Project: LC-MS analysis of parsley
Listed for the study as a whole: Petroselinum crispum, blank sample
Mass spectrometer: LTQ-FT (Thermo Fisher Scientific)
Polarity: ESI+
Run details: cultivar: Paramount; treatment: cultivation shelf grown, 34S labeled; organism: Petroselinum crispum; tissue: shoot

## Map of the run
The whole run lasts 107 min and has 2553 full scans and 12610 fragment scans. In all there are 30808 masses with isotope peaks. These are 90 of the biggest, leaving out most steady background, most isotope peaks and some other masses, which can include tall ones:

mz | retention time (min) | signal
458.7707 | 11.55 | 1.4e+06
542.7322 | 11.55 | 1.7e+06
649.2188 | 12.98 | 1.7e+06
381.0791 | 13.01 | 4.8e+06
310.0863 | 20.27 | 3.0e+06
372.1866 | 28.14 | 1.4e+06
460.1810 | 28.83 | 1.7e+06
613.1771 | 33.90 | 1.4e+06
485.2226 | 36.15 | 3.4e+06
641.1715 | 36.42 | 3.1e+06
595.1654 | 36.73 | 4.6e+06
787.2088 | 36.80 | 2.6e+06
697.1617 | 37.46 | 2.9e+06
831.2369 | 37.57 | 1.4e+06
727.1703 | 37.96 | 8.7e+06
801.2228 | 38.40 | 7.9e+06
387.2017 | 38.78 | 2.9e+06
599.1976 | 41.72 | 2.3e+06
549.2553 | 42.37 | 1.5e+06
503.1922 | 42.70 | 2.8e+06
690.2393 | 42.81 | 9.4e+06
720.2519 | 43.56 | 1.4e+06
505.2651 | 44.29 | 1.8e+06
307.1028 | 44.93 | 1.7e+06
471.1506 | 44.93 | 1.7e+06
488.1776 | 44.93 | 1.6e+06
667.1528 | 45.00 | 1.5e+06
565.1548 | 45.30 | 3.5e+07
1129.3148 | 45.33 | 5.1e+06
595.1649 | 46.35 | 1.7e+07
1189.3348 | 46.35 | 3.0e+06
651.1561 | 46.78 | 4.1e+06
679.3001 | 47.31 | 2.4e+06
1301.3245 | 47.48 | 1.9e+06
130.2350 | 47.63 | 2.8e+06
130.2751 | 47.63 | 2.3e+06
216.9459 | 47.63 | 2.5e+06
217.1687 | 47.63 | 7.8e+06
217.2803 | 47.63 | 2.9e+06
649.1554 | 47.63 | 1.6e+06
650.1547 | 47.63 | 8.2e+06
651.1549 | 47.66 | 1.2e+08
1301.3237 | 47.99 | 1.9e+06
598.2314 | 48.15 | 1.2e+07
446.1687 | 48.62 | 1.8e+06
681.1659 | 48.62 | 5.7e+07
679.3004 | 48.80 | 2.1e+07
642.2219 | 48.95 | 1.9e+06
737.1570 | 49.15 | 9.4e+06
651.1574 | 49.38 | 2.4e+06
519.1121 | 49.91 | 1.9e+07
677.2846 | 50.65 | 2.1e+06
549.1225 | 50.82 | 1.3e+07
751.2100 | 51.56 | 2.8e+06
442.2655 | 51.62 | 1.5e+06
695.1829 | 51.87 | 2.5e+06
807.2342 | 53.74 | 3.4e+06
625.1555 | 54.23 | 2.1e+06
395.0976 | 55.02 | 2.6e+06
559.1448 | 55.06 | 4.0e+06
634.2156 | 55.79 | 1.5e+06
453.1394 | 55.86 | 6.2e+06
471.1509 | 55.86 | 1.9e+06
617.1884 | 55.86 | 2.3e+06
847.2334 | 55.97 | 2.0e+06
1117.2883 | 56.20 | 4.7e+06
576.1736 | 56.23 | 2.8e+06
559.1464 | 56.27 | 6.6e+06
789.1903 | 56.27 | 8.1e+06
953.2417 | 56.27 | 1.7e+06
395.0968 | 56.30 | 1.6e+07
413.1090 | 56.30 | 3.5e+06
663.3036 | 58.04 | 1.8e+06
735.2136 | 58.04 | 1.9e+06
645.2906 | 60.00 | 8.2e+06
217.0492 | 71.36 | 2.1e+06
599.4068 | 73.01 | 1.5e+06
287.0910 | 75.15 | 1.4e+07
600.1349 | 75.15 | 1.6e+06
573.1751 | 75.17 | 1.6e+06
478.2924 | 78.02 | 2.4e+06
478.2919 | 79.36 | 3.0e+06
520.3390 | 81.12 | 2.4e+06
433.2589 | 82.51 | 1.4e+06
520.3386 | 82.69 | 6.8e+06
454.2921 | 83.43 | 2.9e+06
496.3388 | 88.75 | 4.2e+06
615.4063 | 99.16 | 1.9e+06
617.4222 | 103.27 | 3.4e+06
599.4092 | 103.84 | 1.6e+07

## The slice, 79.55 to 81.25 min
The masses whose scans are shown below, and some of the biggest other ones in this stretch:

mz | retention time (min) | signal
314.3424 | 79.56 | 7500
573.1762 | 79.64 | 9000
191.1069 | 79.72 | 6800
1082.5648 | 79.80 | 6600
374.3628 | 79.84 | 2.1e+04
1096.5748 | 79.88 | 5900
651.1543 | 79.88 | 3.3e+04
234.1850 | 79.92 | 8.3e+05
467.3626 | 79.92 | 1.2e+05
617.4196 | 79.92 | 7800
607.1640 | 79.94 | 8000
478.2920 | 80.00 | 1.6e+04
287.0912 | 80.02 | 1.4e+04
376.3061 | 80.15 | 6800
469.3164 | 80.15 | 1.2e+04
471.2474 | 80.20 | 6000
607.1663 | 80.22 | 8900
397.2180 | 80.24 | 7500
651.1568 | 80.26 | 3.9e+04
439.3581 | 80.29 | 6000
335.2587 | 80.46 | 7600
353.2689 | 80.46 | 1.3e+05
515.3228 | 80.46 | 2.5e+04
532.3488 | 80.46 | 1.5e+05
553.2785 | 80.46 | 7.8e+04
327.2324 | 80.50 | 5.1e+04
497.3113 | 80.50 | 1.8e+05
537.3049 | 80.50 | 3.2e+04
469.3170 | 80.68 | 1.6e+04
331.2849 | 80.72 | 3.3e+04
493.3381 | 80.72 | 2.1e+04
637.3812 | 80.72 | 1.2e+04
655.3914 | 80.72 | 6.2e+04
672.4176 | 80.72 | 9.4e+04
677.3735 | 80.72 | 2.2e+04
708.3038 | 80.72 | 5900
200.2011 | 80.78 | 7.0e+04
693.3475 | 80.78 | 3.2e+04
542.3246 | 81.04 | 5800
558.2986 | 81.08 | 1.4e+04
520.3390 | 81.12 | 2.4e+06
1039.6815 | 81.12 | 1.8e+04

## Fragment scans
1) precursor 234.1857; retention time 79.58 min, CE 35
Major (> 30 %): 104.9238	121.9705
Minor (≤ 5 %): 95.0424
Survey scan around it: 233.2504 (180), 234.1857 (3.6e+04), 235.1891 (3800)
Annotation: Ion formula probably C15H24NO+. A better scan would help confirm this. Some main peaks are unassigned, so the spectrum may be mixed.

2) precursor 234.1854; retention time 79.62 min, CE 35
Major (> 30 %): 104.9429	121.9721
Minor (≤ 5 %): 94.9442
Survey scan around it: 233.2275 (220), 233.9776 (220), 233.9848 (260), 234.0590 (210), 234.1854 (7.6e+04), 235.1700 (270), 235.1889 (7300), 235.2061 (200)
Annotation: Ion formula probably C15H24NO+. A better scan would help confirm this. Some main peaks are unassigned, so the spectrum may be mixed.

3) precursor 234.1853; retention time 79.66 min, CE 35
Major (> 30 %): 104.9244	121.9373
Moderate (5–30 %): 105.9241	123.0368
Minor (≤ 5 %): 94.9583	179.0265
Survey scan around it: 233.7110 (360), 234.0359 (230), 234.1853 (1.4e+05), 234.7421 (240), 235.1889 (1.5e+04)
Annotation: Ion formula probably C15H24NO+. Some main peaks are unassigned, so the spectrum may be mixed.

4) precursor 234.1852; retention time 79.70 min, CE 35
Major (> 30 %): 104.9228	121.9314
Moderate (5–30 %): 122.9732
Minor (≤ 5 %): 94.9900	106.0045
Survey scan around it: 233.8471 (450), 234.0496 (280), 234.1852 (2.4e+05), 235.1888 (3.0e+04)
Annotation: Ion formula probably C15H24NO+. Some main peaks are unassigned, so the spectrum may be mixed.

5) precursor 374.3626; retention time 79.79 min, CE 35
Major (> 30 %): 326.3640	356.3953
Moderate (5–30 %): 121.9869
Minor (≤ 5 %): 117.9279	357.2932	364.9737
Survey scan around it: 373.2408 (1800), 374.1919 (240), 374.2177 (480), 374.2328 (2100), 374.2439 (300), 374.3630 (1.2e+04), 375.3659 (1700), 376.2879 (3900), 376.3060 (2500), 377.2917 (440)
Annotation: Ion formula probably C22H48NO3+. A better scan would help confirm this.

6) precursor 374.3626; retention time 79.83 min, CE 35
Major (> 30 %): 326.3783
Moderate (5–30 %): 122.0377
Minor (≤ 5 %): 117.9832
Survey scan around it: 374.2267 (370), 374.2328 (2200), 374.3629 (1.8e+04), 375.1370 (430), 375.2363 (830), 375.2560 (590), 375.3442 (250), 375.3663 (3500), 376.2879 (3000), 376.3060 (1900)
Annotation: Ion formula probably C22H48NO3+.

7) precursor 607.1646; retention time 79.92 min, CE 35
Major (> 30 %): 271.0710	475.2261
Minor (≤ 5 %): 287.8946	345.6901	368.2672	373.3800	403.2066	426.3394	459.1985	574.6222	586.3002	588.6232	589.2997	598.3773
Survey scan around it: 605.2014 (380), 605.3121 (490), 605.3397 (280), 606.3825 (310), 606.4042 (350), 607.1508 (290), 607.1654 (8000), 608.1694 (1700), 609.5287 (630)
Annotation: Tentative formulas, best first: C20H37N2O15P2+ 0.13.

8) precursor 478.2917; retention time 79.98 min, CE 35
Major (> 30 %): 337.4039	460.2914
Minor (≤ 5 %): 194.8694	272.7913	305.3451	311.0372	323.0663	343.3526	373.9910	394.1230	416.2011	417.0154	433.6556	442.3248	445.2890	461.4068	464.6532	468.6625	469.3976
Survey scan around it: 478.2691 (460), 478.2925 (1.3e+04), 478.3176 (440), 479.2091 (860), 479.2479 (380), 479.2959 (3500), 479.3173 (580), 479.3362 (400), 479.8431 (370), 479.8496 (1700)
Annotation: Ion formula probably C23H45NO7P+. A better scan would help confirm this. Some main peaks are unassigned, so the spectrum may be mixed.

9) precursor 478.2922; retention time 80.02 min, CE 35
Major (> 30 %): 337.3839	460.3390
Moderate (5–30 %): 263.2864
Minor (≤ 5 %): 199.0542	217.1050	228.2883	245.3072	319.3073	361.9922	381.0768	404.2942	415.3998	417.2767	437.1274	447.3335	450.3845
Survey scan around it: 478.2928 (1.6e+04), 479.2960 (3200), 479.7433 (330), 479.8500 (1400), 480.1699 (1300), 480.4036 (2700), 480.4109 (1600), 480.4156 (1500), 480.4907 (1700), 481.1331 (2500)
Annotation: Ion formula probably C23H45NO7P+. A better scan would help confirm this. Some main peaks are unassigned, so the spectrum may be mixed.

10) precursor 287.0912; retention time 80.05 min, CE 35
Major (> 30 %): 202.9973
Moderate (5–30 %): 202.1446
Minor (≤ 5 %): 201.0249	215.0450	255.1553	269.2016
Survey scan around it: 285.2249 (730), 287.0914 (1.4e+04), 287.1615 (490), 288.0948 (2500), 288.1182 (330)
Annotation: Tentative formulas, best first: C16H15O5+ 0.82. If right, neutral C16H14O5, [M+H]+.

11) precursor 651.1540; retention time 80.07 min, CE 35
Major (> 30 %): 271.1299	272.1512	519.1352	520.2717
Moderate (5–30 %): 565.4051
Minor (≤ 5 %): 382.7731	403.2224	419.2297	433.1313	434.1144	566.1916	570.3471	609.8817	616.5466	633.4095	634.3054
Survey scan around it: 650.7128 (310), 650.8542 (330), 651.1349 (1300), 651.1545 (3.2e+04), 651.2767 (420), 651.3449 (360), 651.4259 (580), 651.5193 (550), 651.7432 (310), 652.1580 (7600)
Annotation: The ion is C29H31O17+. A better scan would help confirm this. Some main peaks are unassigned, so the spectrum may be mixed.

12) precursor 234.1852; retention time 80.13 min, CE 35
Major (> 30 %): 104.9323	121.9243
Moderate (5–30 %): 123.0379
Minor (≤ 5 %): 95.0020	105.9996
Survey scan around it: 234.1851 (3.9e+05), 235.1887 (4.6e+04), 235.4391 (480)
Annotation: Ion formula probably C15H24NO+. A better scan would help confirm this. Some main peaks are unassigned, so the spectrum may be mixed.

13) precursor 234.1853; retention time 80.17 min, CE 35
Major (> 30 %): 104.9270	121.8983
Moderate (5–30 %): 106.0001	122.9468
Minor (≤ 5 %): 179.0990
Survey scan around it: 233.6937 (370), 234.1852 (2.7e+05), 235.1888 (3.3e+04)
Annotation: Ion formula probably C15H24NO+. A better scan would help confirm this. Some main peaks are unassigned, so the spectrum may be mixed.

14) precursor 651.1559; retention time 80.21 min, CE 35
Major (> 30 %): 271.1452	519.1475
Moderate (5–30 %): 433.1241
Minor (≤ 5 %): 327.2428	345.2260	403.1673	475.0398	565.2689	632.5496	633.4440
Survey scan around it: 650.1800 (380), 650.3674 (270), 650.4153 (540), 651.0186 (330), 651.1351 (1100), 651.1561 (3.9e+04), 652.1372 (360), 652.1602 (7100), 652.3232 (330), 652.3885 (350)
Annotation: The ion is C29H31O17+. A better scan would help confirm this. Some main peaks are unassigned, so the spectrum may be mixed.

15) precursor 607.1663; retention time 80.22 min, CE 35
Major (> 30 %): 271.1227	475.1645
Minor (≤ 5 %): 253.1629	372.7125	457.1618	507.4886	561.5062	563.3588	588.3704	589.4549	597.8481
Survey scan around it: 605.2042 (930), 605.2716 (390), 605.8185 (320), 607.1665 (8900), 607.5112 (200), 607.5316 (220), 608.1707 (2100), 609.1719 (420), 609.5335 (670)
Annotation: Tentative formulas, best first: C29H27N4O11+ 0.11.

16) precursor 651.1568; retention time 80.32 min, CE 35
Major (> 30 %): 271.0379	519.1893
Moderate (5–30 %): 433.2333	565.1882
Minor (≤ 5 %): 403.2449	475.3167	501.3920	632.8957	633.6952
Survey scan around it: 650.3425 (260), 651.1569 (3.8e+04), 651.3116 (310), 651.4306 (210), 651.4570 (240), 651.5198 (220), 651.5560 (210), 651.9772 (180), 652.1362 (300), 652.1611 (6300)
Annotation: The ion is C29H31O17+. A better scan would help confirm this.

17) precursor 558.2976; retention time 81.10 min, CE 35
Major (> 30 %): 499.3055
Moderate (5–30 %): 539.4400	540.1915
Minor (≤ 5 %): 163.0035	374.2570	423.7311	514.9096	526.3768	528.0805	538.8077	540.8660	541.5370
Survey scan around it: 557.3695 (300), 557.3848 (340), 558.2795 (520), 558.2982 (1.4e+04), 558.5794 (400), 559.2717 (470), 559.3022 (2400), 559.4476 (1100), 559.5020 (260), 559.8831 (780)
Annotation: Tentative formulas, best first: C31H45NO6P+ 0.13.

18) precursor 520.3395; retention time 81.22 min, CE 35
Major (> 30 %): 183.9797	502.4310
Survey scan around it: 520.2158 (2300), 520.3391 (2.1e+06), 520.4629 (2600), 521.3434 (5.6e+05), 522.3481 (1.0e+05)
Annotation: Ion formula probably C26H51NO7P+. A better scan would help confirm this.

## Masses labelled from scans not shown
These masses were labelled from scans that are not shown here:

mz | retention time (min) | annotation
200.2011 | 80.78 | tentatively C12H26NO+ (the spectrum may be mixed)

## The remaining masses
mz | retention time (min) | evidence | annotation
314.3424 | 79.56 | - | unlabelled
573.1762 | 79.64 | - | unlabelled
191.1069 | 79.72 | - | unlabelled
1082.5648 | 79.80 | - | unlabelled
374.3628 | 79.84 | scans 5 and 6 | tentatively C22H48NO3+
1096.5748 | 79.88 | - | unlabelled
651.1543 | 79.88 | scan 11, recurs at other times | probably C29H31O17+ (the spectrum may be mixed) (perhaps background, or a peak's tail)
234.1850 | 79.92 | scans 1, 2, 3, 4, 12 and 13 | tentatively C15H24NO+ (the spectrum may be mixed)
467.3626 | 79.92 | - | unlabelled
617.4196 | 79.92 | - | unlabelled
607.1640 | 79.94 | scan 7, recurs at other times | unlabelled (perhaps background, or a peak's tail)
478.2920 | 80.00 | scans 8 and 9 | tentatively C23H45NO7P+ (the spectrum may be mixed)
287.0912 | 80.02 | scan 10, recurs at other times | unlabelled (perhaps background, or a peak's tail)
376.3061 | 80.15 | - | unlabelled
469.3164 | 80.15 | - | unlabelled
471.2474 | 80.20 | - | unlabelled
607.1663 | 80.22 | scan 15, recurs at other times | unlabelled (perhaps background, or a peak's tail)
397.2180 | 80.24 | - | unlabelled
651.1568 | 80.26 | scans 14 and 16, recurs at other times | probably C29H31O17+ (the spectrum may be mixed) (perhaps background, or a peak's tail)
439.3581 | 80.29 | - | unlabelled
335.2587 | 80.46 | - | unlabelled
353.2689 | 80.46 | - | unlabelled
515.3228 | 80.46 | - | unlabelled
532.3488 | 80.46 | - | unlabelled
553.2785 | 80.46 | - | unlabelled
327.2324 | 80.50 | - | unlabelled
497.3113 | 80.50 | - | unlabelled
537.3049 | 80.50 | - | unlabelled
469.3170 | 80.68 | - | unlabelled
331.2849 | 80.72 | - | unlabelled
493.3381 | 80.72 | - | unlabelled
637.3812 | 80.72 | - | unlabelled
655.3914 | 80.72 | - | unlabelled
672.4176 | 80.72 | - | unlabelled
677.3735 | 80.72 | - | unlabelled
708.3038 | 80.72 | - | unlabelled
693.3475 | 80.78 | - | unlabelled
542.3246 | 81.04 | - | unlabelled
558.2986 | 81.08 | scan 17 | unlabelled
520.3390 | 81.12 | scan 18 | tentatively C26H51NO7P+
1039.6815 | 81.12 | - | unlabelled